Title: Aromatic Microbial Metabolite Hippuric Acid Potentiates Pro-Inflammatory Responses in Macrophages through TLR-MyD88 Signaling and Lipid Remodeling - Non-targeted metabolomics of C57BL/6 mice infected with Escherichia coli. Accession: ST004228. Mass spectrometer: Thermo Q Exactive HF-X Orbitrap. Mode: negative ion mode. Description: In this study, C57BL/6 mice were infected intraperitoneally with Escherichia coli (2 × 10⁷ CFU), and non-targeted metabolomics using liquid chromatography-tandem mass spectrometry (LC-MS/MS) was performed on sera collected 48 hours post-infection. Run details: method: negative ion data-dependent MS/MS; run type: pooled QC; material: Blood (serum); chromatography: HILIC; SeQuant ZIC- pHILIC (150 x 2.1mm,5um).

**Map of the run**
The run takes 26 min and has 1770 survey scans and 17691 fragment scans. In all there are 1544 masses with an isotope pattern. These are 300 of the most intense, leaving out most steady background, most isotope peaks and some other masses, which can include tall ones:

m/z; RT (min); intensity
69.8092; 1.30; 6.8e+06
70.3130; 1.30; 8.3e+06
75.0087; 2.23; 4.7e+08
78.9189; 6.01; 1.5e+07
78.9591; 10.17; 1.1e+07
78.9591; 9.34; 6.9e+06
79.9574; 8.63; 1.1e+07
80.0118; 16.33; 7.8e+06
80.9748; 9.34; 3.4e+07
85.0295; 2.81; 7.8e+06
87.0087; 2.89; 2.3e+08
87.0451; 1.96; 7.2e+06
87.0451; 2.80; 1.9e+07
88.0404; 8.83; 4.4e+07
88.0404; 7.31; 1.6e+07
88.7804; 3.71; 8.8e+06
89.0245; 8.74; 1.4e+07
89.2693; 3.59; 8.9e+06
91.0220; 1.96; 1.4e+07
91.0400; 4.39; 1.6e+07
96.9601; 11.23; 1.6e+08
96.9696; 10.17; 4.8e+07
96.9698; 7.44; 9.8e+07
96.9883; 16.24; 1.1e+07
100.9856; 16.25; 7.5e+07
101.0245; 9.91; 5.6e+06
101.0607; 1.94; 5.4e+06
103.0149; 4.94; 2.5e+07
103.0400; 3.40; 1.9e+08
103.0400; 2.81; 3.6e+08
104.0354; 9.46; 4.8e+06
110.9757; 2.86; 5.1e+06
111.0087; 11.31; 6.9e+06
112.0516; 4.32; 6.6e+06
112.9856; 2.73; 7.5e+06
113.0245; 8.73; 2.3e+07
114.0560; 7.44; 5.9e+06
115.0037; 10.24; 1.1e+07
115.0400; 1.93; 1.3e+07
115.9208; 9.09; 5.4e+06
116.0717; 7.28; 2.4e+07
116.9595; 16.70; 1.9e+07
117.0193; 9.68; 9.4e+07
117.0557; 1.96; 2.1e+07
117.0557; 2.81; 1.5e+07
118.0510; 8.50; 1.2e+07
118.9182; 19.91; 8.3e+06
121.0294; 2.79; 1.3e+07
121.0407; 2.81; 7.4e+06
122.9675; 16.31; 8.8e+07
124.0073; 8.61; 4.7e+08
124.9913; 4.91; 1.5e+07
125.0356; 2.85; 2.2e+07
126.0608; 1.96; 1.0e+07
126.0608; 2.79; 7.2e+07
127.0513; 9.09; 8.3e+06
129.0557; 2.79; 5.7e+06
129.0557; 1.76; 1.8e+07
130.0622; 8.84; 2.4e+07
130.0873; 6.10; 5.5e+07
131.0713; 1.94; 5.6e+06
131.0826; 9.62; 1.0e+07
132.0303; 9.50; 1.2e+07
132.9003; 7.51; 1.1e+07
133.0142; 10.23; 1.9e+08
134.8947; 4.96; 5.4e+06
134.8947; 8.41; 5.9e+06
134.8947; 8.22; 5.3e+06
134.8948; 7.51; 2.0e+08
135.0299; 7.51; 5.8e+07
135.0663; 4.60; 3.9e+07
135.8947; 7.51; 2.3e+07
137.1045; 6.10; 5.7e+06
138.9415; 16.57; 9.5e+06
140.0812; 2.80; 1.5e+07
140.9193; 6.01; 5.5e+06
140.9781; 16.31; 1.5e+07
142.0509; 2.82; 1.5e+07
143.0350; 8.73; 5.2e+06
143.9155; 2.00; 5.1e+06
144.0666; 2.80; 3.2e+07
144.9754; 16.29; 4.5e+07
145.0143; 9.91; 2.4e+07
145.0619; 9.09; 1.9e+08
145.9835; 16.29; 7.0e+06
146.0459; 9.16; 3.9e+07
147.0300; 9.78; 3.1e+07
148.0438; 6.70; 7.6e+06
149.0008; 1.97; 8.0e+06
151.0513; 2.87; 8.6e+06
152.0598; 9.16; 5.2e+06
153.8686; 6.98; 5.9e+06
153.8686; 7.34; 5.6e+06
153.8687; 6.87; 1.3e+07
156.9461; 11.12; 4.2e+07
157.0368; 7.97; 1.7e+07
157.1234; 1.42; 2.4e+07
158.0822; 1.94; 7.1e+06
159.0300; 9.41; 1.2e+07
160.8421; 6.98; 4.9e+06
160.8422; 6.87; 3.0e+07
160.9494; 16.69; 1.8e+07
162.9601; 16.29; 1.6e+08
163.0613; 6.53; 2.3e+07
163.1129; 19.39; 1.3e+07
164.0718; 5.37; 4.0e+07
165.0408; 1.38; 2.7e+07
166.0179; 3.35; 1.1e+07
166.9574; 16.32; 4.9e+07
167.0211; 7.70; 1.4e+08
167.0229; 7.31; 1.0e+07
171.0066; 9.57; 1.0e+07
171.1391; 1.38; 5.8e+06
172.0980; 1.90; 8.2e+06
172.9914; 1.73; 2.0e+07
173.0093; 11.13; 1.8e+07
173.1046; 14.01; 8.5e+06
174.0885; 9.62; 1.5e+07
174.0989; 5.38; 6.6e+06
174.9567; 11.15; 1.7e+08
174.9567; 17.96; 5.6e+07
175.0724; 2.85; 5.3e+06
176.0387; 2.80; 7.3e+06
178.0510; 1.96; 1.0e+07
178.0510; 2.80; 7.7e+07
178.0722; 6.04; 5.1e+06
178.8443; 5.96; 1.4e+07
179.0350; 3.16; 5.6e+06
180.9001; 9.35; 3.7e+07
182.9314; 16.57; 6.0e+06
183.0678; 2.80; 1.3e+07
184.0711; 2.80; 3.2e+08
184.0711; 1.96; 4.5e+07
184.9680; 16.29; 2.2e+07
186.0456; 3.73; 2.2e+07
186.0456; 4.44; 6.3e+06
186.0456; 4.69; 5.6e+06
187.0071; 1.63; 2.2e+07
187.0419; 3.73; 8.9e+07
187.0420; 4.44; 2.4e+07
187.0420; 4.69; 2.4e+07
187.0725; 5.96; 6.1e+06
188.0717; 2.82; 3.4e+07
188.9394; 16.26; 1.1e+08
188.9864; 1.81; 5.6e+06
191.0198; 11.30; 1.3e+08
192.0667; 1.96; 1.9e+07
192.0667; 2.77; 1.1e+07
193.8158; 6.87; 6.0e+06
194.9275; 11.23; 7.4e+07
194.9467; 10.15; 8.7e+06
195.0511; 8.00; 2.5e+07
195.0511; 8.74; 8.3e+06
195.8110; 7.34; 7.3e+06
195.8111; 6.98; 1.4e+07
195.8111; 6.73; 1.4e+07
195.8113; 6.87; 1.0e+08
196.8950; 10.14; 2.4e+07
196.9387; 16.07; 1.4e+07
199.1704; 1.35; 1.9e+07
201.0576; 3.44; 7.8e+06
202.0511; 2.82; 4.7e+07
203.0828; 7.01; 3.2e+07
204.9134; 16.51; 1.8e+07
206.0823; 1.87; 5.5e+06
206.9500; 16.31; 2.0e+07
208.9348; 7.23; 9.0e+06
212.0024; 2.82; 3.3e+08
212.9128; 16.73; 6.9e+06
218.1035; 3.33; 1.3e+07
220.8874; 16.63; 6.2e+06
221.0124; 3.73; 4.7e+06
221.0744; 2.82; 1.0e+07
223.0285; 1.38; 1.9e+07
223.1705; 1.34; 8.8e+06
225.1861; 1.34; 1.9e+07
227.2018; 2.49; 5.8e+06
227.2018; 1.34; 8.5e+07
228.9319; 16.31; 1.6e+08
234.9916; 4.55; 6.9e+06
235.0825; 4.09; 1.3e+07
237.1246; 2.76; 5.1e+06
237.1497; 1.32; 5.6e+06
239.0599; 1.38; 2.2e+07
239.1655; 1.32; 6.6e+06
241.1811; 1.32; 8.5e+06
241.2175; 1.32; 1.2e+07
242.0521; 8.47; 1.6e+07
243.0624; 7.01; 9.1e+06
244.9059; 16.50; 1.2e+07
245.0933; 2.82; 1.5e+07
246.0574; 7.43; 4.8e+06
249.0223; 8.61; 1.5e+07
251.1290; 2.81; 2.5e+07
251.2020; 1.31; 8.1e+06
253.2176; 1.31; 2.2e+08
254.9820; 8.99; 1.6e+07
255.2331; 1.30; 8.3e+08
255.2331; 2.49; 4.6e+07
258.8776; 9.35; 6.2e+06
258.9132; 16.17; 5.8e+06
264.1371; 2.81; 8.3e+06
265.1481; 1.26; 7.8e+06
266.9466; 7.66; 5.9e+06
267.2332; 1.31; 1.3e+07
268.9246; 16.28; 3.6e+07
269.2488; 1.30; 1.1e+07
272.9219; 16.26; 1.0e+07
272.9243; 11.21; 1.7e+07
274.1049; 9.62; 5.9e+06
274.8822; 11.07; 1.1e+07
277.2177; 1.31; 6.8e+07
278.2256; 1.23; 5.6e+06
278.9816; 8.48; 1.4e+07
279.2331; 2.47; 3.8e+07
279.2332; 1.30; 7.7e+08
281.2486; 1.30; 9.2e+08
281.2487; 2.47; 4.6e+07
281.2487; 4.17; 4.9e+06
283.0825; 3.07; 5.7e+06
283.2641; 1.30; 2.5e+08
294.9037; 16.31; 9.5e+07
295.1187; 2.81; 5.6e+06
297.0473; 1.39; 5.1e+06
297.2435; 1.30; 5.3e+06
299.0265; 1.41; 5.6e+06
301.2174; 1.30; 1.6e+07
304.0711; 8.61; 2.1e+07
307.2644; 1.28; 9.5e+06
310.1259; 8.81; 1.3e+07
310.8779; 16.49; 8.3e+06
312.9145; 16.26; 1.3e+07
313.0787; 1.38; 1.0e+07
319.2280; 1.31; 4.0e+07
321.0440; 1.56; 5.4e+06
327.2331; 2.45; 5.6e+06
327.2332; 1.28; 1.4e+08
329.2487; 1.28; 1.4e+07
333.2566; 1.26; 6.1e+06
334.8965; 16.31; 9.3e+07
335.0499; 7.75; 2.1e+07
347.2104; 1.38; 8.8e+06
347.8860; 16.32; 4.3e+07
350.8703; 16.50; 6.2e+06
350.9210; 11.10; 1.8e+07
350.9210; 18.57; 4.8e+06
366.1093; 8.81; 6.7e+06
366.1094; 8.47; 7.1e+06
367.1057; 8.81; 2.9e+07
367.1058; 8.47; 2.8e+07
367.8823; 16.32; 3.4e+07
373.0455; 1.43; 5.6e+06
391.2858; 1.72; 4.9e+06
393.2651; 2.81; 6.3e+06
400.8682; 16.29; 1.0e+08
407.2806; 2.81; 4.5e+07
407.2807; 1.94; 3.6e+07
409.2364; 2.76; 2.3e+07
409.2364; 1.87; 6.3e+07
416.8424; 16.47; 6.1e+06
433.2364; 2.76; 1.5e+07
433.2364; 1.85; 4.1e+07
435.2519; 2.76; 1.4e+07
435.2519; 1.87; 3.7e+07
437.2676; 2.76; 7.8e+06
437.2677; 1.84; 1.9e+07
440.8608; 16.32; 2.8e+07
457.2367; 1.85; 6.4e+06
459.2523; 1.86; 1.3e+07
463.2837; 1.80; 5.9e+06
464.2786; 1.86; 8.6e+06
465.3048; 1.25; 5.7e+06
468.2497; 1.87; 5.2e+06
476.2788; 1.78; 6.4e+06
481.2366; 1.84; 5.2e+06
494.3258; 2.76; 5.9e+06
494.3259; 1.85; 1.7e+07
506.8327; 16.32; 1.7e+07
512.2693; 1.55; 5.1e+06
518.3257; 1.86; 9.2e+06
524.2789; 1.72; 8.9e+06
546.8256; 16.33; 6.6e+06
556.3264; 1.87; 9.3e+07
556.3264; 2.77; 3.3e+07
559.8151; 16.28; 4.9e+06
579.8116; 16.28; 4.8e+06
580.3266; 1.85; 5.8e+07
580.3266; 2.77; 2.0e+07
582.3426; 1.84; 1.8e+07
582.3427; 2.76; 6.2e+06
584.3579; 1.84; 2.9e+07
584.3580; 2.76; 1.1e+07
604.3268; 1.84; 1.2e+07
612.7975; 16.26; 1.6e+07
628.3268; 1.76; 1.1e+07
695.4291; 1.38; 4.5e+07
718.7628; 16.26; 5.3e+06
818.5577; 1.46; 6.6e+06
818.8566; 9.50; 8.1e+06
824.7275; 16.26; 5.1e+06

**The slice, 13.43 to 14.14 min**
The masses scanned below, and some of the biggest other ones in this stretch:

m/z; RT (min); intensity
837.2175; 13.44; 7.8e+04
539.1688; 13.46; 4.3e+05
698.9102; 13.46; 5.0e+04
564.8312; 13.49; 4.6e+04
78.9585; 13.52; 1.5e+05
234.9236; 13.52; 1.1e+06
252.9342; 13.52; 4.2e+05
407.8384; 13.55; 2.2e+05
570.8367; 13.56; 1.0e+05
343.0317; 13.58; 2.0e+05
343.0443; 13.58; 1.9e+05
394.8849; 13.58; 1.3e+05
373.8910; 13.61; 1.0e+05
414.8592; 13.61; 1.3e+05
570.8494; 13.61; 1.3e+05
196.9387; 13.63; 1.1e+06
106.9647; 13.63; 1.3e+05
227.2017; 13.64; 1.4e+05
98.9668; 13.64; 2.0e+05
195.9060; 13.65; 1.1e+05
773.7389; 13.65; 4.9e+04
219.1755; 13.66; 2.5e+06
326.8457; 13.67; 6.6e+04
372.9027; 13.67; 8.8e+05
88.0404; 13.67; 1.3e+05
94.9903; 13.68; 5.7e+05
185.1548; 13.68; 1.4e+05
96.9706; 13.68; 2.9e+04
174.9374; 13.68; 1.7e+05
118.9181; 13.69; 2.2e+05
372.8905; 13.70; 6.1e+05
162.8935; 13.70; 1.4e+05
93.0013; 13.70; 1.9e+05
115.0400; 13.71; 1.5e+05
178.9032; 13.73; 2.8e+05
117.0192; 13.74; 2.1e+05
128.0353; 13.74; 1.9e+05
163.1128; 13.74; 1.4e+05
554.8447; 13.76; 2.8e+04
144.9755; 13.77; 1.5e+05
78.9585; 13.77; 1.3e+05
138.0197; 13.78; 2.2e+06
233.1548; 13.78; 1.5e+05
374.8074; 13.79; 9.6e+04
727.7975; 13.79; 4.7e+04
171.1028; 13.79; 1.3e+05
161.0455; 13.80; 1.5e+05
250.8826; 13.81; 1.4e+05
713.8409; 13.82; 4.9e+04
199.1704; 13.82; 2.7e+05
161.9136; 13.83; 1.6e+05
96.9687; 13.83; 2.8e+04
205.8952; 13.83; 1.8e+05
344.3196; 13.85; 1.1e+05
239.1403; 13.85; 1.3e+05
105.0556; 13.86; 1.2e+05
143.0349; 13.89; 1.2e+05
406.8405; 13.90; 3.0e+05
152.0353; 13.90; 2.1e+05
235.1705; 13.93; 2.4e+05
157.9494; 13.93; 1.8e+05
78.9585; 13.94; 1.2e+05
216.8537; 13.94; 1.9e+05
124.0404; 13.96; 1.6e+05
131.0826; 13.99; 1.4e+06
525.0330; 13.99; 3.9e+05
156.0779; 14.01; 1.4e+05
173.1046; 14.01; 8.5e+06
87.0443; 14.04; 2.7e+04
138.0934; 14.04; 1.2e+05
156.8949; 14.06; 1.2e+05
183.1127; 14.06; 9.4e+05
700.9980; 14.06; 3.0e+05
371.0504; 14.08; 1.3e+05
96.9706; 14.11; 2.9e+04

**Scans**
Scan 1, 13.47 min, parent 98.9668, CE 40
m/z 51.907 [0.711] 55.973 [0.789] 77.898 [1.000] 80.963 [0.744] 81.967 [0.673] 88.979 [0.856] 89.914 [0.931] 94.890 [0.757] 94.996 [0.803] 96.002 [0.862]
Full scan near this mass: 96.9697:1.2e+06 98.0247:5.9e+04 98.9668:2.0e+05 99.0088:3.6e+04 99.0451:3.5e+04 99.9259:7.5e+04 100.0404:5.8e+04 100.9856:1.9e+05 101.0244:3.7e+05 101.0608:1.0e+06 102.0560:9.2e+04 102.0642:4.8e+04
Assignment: Likely inorganic or metal-containing ion. Confidence 0.65.

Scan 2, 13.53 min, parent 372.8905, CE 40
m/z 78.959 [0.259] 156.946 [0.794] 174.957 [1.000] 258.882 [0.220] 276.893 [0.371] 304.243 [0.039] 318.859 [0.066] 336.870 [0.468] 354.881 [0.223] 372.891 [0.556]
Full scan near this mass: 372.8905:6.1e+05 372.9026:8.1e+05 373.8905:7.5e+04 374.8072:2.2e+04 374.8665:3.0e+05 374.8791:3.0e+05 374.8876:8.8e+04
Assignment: Likely inorganic or metal-containing ion. Confidence 0.80. The spectrum may be mixed.

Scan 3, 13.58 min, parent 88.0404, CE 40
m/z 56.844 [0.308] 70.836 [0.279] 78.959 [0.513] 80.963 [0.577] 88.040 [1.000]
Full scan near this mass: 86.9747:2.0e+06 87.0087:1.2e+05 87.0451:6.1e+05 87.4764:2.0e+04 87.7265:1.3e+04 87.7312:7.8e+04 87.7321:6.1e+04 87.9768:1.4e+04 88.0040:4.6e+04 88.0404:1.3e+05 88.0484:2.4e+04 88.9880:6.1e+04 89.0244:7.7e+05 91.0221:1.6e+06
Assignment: Ion C3H6NO2-, likely [M-H]- of C3H7NO2; structure open. Some main peaks are unassigned, so the spectrum may be mixed. The spectrum may be mixed.

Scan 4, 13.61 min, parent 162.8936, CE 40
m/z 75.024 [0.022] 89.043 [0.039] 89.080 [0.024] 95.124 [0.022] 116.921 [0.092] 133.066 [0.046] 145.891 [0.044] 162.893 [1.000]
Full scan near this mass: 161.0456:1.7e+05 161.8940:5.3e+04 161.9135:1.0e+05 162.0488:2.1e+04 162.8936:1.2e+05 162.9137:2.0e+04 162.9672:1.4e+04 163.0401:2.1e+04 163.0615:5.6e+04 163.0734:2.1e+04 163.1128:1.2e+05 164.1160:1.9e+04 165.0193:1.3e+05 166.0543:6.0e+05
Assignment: Likely inorganic or metal-containing ion. A better scan would help confirm this. Confidence 0.78. The spectrum may be mixed.

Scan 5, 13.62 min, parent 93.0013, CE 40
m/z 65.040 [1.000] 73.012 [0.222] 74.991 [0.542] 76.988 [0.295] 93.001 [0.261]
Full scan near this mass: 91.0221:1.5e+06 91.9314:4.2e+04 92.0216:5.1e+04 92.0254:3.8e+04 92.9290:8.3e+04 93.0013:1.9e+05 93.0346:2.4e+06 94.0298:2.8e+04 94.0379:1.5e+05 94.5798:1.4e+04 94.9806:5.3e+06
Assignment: Best ion formula, uncertain: C2H5O2S-. Another ion of the same compound would help confirm this. The spectrum may be mixed.

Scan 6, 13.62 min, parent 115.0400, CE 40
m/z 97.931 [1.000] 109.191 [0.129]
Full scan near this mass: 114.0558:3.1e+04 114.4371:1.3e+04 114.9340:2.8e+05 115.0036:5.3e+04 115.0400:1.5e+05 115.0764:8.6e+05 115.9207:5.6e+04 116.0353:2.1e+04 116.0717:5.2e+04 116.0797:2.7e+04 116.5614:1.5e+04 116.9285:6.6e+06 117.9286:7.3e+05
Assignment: The ion is C5H7O3-. A better scan would help confirm this. The spectrum may be mixed.

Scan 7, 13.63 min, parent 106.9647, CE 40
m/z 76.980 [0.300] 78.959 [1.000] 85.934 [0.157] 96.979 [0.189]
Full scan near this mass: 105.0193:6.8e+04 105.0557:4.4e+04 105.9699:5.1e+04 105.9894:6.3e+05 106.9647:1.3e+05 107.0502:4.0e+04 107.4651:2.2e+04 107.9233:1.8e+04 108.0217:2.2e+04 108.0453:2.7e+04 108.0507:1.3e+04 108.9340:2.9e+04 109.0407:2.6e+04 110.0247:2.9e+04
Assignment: Likely inorganic or metal-containing ion. Confidence 0.65.

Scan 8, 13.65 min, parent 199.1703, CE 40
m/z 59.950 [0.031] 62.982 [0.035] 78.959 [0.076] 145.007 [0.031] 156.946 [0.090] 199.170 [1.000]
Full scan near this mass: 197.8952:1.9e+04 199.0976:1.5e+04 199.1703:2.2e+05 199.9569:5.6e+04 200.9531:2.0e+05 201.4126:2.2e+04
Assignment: Best ion formula, uncertain: C12H23O2-.

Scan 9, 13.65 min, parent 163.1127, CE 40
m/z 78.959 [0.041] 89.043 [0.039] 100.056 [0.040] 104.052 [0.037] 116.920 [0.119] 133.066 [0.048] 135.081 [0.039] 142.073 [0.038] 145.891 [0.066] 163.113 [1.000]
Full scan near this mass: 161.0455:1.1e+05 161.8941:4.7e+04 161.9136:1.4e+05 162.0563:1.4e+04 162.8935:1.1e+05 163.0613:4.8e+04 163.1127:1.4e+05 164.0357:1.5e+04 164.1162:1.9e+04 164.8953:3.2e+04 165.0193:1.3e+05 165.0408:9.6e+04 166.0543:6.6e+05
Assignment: Best ion formula, uncertain: C11H15O-. A better scan would help confirm this. The spectrum may be mixed.

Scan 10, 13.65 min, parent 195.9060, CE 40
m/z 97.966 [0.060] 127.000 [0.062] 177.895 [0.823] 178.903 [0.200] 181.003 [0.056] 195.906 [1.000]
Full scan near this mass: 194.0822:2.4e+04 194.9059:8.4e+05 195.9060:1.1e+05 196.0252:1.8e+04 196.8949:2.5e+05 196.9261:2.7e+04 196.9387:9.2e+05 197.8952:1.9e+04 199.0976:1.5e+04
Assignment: Likely inorganic or metal-containing ion. Confidence 0.65.

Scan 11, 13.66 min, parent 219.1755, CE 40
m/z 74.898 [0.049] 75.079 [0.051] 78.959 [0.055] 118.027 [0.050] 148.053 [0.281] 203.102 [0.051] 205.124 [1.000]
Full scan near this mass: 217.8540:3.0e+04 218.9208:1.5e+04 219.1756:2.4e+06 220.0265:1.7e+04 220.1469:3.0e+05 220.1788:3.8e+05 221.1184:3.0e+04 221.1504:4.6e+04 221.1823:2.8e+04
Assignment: Best ion formula, uncertain: C15H23O-. Some main peaks are unassigned, so the spectrum may be mixed.

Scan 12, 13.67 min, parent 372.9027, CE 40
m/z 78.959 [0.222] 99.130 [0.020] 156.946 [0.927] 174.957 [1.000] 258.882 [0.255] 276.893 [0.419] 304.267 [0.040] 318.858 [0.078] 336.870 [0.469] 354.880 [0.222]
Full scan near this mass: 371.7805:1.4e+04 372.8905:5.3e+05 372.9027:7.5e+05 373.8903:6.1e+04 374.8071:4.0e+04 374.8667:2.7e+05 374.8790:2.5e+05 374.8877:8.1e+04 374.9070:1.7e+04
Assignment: Likely inorganic or metal-containing ion. Confidence 0.80.

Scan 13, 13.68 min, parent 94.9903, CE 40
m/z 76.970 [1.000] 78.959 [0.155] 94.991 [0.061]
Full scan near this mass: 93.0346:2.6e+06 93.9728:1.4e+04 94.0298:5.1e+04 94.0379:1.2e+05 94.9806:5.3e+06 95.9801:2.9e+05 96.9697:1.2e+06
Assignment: Best ion formula, uncertain: CH4O3P-. Some main peaks are unassigned, so the spectrum may be mixed. The spectrum may be mixed.

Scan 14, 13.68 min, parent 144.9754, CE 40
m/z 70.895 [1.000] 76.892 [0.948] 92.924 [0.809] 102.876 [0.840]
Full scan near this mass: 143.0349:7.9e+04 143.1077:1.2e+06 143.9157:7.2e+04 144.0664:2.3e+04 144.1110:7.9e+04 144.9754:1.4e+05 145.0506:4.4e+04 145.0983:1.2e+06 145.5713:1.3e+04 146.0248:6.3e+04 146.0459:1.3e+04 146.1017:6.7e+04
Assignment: Likely inorganic or metal-containing ion. Confidence 0.65. The spectrum may be mixed.

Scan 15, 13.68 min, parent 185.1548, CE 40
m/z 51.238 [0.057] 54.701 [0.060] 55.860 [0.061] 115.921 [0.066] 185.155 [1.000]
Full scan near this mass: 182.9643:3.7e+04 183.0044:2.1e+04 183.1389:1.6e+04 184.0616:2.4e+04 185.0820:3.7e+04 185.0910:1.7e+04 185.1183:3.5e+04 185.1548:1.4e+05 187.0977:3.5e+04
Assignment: The ion is C11H21O2-. A better scan would help confirm this.

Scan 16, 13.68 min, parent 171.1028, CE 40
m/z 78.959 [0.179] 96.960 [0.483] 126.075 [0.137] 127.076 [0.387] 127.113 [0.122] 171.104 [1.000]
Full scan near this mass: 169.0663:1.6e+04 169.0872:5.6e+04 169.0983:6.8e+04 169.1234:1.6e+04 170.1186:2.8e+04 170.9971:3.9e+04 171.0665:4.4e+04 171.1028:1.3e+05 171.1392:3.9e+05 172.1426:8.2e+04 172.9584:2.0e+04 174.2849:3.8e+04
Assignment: Best ion formula, uncertain: C9H15O3-. The spectrum may be mixed.

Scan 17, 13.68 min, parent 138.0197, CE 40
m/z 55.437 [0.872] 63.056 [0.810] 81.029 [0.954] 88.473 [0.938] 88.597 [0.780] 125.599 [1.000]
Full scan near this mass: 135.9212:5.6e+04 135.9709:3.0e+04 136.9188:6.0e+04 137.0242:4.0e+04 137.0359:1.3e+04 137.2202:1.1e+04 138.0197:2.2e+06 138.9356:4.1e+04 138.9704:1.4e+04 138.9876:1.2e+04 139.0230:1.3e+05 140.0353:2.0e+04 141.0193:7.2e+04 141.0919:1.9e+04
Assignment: Best ion formula, uncertain: C6H4NO3-. A better scan would help confirm this. Some main peaks are unassigned, so the spectrum may be mixed.

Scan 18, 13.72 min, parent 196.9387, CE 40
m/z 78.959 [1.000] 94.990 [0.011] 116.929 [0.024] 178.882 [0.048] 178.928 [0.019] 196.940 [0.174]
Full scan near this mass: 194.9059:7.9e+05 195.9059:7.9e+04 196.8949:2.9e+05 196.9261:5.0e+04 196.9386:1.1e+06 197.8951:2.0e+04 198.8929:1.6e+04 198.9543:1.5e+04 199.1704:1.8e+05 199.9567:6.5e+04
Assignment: [M+Na-2H]- of CH6O6P2, probably Medronic acid, O=P(O)(O)CP(=O)(O)O. Another ion of the same compound would help confirm this. Confidence 0.76.
Peak assignments:
196.940 precursor
78.959 O3P- metaphosphate

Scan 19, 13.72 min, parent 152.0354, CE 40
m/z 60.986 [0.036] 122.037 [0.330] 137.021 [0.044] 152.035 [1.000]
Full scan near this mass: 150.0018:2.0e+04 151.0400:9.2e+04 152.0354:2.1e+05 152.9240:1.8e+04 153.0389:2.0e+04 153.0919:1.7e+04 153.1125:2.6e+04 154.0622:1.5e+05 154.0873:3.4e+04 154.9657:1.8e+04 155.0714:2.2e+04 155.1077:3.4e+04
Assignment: Ion C7H6NO3-, likely [M-H]- of C7H7NO3; structure open.

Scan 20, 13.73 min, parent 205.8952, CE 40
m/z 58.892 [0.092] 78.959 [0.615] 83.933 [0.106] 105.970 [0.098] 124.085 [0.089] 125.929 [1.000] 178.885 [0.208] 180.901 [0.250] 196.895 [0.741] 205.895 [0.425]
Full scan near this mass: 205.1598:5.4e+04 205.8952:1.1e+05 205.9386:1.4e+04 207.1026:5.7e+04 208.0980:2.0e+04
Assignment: Likely inorganic or metal-containing ion. Confidence 0.80.

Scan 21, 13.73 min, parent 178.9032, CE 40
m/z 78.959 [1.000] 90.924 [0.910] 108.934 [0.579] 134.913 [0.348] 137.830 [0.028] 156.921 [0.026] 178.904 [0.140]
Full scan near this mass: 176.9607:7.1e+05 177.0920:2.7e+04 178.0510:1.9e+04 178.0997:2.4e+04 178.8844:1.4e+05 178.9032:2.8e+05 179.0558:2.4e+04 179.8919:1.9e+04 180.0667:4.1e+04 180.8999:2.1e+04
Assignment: Likely inorganic or metal-containing ion. Confidence 0.80.

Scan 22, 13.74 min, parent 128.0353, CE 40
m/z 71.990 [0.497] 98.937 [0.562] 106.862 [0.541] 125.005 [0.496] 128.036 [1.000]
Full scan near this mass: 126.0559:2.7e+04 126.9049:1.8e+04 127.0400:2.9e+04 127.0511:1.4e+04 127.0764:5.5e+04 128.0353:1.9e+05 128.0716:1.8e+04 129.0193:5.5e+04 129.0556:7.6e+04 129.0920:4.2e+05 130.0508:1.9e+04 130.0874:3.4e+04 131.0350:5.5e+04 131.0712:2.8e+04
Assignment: Best ion formula, uncertain: C5H6NO3-. Some main peaks are unassigned, so the spectrum may be mixed.

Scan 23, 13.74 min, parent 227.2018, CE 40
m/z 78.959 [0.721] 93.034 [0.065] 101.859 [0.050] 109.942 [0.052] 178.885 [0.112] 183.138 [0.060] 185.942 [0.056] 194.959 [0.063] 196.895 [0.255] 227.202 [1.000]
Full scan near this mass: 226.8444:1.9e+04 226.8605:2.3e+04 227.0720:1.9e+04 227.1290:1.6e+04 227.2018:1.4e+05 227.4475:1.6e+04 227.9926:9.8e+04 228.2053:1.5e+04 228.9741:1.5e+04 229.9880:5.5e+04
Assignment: Best ion formula, uncertain: C14H27O2-. Some main peaks are unassigned, so the spectrum may be mixed.

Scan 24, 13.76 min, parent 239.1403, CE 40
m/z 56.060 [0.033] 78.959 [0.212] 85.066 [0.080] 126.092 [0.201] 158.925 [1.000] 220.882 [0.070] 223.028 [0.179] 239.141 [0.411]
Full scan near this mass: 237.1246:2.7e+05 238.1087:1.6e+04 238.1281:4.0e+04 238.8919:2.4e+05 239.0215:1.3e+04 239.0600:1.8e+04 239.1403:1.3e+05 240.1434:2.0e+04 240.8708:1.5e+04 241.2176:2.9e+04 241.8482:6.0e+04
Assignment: Best ion formula, uncertain: C12H19N2O3-. A better scan would help confirm this. The spectrum may be mixed.

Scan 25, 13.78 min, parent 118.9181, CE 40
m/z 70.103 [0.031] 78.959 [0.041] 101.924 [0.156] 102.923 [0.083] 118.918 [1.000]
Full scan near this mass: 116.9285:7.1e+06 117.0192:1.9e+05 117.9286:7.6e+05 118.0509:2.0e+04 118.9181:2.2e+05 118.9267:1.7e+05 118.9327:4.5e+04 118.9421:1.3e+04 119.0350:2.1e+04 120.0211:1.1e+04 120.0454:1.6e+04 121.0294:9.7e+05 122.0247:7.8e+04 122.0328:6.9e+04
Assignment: Likely inorganic or metal-containing ion. Confidence 0.80. The spectrum may be mixed.

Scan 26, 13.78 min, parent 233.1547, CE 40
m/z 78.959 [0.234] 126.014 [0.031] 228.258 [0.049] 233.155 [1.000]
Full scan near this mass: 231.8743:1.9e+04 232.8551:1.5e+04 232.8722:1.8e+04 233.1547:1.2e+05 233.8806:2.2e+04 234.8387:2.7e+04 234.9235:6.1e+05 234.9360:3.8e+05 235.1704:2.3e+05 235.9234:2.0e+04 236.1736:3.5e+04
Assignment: Best ion formula, uncertain: C15H21O2-.

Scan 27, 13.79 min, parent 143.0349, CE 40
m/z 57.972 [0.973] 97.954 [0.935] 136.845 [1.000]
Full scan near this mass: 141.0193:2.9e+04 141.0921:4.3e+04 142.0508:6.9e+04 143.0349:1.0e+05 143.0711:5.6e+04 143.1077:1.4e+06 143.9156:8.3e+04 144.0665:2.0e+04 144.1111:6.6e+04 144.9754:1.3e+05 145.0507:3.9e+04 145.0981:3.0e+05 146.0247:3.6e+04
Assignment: Best ion formula, uncertain: C6H7O4-. The spectrum may be mixed.

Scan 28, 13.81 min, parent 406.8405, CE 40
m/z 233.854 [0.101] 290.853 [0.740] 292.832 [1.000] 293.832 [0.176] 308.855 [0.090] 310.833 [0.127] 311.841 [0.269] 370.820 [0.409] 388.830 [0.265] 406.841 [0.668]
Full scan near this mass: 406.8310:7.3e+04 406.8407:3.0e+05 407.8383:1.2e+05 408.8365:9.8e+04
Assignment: Likely inorganic or metal-containing ion. Confidence 0.80.

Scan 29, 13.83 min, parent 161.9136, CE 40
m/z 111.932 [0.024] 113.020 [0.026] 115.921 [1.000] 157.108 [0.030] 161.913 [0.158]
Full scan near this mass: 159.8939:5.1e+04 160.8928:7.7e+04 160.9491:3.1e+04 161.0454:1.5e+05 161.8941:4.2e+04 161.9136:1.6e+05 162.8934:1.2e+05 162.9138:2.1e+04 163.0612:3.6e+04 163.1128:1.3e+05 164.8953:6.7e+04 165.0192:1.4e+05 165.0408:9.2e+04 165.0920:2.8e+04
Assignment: Likely inorganic or metal-containing ion. Confidence 0.65.

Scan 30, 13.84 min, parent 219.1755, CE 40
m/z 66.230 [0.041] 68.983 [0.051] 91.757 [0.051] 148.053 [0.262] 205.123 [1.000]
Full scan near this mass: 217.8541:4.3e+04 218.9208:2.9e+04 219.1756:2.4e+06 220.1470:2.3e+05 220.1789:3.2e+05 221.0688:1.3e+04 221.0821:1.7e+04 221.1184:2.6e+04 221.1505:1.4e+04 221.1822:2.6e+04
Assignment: Best ion formula, uncertain: C15H23O-. Some main peaks are unassigned, so the spectrum may be mixed.

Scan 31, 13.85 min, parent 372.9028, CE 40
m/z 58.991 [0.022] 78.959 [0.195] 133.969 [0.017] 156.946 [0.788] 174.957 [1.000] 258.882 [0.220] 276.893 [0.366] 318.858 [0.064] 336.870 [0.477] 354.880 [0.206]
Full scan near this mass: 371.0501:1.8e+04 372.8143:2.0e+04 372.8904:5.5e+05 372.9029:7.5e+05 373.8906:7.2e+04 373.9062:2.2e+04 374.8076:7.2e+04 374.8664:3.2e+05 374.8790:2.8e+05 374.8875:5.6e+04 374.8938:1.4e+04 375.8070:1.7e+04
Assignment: Likely inorganic or metal-containing ion. Confidence 0.80.

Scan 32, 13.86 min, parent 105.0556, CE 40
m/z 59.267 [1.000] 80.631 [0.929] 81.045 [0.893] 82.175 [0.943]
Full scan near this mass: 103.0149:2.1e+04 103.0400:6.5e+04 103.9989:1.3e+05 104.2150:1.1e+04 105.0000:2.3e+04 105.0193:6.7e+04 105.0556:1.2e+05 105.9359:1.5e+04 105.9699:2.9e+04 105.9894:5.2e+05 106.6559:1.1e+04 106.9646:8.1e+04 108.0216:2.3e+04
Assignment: Best ion formula, uncertain: C4H9O3-. Another ion of the same compound would help confirm this. Some main peaks are unassigned, so the spectrum may be mixed.

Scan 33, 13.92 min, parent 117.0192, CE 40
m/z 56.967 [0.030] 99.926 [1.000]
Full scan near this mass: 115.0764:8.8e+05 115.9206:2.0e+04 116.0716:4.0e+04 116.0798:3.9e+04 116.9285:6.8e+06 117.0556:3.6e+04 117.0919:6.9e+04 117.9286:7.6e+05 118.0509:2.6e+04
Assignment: Best ion formula, uncertain: C4H5O4-. A better scan would help confirm this. The spectrum may be mixed.

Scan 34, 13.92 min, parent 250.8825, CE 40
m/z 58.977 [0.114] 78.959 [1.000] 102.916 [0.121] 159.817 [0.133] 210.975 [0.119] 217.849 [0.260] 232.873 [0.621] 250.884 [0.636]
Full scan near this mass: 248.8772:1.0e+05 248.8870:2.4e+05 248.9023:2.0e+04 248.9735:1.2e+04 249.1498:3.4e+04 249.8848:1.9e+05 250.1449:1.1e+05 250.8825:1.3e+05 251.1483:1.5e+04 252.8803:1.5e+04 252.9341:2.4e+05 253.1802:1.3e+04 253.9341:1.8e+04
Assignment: Likely inorganic or metal-containing ion. Confidence 0.80.

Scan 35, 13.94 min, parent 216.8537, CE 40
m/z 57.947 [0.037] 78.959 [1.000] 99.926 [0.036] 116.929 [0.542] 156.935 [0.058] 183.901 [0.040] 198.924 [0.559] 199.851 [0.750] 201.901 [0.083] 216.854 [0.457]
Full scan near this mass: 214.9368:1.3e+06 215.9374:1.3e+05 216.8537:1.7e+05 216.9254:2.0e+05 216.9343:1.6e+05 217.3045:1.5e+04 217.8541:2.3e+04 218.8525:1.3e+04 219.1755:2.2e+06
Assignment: Likely inorganic or metal-containing ion. Confidence 0.80. The spectrum may be mixed.

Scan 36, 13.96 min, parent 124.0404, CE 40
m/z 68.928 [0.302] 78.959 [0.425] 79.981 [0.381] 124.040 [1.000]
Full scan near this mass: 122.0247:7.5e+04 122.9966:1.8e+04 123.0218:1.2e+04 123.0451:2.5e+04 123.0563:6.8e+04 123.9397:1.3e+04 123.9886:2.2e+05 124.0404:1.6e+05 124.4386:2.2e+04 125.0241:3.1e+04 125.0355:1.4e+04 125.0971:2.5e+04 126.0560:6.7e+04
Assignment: Best ion formula, uncertain: C6H6NO2-. Some main peaks are unassigned, so the spectrum may be mixed. The spectrum may be mixed.

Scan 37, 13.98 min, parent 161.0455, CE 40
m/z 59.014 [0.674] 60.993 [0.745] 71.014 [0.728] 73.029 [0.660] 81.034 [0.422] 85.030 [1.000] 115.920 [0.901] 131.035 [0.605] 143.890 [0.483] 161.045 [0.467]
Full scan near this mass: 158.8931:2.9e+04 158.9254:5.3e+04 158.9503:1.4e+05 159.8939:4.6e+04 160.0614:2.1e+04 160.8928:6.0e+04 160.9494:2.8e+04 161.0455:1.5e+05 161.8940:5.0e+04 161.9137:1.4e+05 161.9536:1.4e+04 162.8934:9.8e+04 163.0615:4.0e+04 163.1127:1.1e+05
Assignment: The ion is C6H9O5-. Confidence 0.99.
Peak assignments:
161.045 precursor
131.035 C5H7O4- loss of CH2O
85.030 C4H5O2- loss of C2H4O3
81.034 C5H5O- loss of CH4O4
73.029 C3H5O2- loss of C3H4O3
71.014 C3H3O2- loss of C3H6O3
60.993 CHO3-
59.014 C2H3O2-

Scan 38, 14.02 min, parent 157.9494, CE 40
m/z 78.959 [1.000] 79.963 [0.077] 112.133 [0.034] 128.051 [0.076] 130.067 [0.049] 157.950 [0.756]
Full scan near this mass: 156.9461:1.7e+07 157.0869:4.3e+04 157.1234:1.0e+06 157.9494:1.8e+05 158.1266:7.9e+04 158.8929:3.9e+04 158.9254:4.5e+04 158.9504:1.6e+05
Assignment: Likely inorganic or metal-containing ion. Confidence 0.80.

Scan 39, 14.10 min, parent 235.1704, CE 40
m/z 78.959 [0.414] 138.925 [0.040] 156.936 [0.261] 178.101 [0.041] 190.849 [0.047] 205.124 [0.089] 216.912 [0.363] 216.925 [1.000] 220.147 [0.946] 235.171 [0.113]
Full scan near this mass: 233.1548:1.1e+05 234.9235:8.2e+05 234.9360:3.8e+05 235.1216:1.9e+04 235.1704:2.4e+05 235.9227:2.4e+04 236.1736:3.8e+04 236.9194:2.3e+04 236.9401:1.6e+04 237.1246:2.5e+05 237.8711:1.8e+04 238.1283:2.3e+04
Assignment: The ion is C15H23O2-. The spectrum may be mixed.

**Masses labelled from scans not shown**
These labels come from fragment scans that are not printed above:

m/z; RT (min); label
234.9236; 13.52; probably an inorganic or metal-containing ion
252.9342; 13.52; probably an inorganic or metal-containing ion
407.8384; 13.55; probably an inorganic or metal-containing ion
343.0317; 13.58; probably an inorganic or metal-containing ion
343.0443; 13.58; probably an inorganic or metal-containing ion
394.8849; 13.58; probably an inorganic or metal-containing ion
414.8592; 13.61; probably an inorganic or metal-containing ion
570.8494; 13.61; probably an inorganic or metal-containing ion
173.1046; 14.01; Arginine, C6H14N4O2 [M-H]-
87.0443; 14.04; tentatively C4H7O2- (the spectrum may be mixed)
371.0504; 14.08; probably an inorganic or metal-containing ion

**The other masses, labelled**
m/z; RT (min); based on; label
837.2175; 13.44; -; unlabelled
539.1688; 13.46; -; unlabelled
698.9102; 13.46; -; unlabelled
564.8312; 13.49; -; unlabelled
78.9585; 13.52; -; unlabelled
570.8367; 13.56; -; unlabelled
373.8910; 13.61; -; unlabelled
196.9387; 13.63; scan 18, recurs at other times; likely Medronic acid, CH6O6P2 [M+Na-2H]- (perhaps background, or a peak's tail)
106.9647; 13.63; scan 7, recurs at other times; probably an inorganic or metal-containing ion (perhaps background, or a peak's tail)
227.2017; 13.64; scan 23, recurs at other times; tentatively C14H27O2- (the spectrum may be mixed) (perhaps background, or a peak's tail)
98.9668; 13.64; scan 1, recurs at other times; probably an inorganic or metal-containing ion (perhaps background, or a peak's tail)
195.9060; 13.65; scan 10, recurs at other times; probably an inorganic or metal-containing ion (perhaps background, or a peak's tail)
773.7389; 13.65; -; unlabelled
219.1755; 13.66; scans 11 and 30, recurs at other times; tentatively C15H23O- (the spectrum may be mixed) (perhaps background, or a peak's tail)
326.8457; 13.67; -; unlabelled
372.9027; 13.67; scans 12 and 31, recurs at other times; probably an inorganic or metal-containing ion (perhaps background, or a peak's tail)
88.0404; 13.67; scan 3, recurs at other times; probably C3H7NO2 [M-H]- (the spectrum may be mixed) (perhaps background, or a peak's tail)
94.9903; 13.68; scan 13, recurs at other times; tentatively CH4O3P- (the spectrum may be mixed) (perhaps background, or a peak's tail)
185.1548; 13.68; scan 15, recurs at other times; probably C11H21O2- (perhaps background, or a peak's tail)
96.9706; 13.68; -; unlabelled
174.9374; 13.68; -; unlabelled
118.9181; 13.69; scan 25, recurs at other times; probably an inorganic or metal-containing ion (perhaps background, or a peak's tail)
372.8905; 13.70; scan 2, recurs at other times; probably an inorganic or metal-containing ion (perhaps background, or a peak's tail)
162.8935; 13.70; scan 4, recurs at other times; probably an inorganic or metal-containing ion (perhaps background, or a peak's tail)
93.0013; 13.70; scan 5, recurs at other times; tentatively C2H5O2S- (the spectrum may be mixed) (perhaps background, or a peak's tail)
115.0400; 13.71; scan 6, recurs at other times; probably C5H7O3- (the spectrum may be mixed) (perhaps background, or a peak's tail)
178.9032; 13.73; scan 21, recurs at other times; probably an inorganic or metal-containing ion (perhaps background, or a peak's tail)
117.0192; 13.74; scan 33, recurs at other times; tentatively C4H5O4- (the spectrum may be mixed) (perhaps background, or a peak's tail)
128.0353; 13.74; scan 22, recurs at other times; tentatively C5H6NO3- (the spectrum may be mixed) (perhaps background, or a peak's tail)
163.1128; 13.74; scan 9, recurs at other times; tentatively C11H15O- (the spectrum may be mixed) (perhaps background, or a peak's tail)
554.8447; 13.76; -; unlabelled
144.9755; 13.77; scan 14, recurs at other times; probably an inorganic or metal-containing ion (perhaps background, or a peak's tail)
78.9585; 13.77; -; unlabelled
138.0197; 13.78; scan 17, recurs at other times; tentatively C6H4NO3- (the spectrum may be mixed) (perhaps background, or a peak's tail)
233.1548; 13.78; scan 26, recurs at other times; tentatively C15H21O2- (perhaps background, or a peak's tail)
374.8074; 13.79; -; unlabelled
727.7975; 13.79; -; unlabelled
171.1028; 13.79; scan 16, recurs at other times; tentatively C9H15O3- (the spectrum may be mixed) (perhaps background, or a peak's tail)
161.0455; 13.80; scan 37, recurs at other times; C6H9O5- (perhaps background, or a peak's tail)
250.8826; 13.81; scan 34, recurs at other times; probably an inorganic or metal-containing ion (perhaps background, or a peak's tail)
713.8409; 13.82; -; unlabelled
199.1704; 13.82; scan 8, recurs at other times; tentatively C12H23O2- (perhaps background, or a peak's tail)
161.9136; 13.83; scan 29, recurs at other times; probably an inorganic or metal-containing ion (perhaps background, or a peak's tail)
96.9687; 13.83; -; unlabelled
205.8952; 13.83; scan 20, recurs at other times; probably an inorganic or metal-containing ion (perhaps background, or a peak's tail)
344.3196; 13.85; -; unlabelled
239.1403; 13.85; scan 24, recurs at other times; tentatively C12H19N2O3- (the spectrum may be mixed) (perhaps background, or a peak's tail)
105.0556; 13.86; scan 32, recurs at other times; tentatively C4H9O3- (the spectrum may be mixed) (perhaps background, or a peak's tail)
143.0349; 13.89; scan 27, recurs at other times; tentatively C6H7O4- (the spectrum may be mixed) (perhaps background, or a peak's tail)
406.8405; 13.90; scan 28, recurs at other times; probably an inorganic or metal-containing ion (perhaps background, or a peak's tail)
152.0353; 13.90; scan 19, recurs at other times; probably C7H7NO3 [M-H]- (perhaps background, or a peak's tail)
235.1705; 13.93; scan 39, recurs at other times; probably C15H23O2- (the spectrum may be mixed) (perhaps background, or a peak's tail)
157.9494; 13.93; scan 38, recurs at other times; probably an inorganic or metal-containing ion (perhaps background, or a peak's tail)
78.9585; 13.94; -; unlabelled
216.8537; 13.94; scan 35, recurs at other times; probably an inorganic or metal-containing ion (perhaps background, or a peak's tail)
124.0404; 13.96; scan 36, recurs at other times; tentatively C6H6NO2- (the spectrum may be mixed) (perhaps background, or a peak's tail)
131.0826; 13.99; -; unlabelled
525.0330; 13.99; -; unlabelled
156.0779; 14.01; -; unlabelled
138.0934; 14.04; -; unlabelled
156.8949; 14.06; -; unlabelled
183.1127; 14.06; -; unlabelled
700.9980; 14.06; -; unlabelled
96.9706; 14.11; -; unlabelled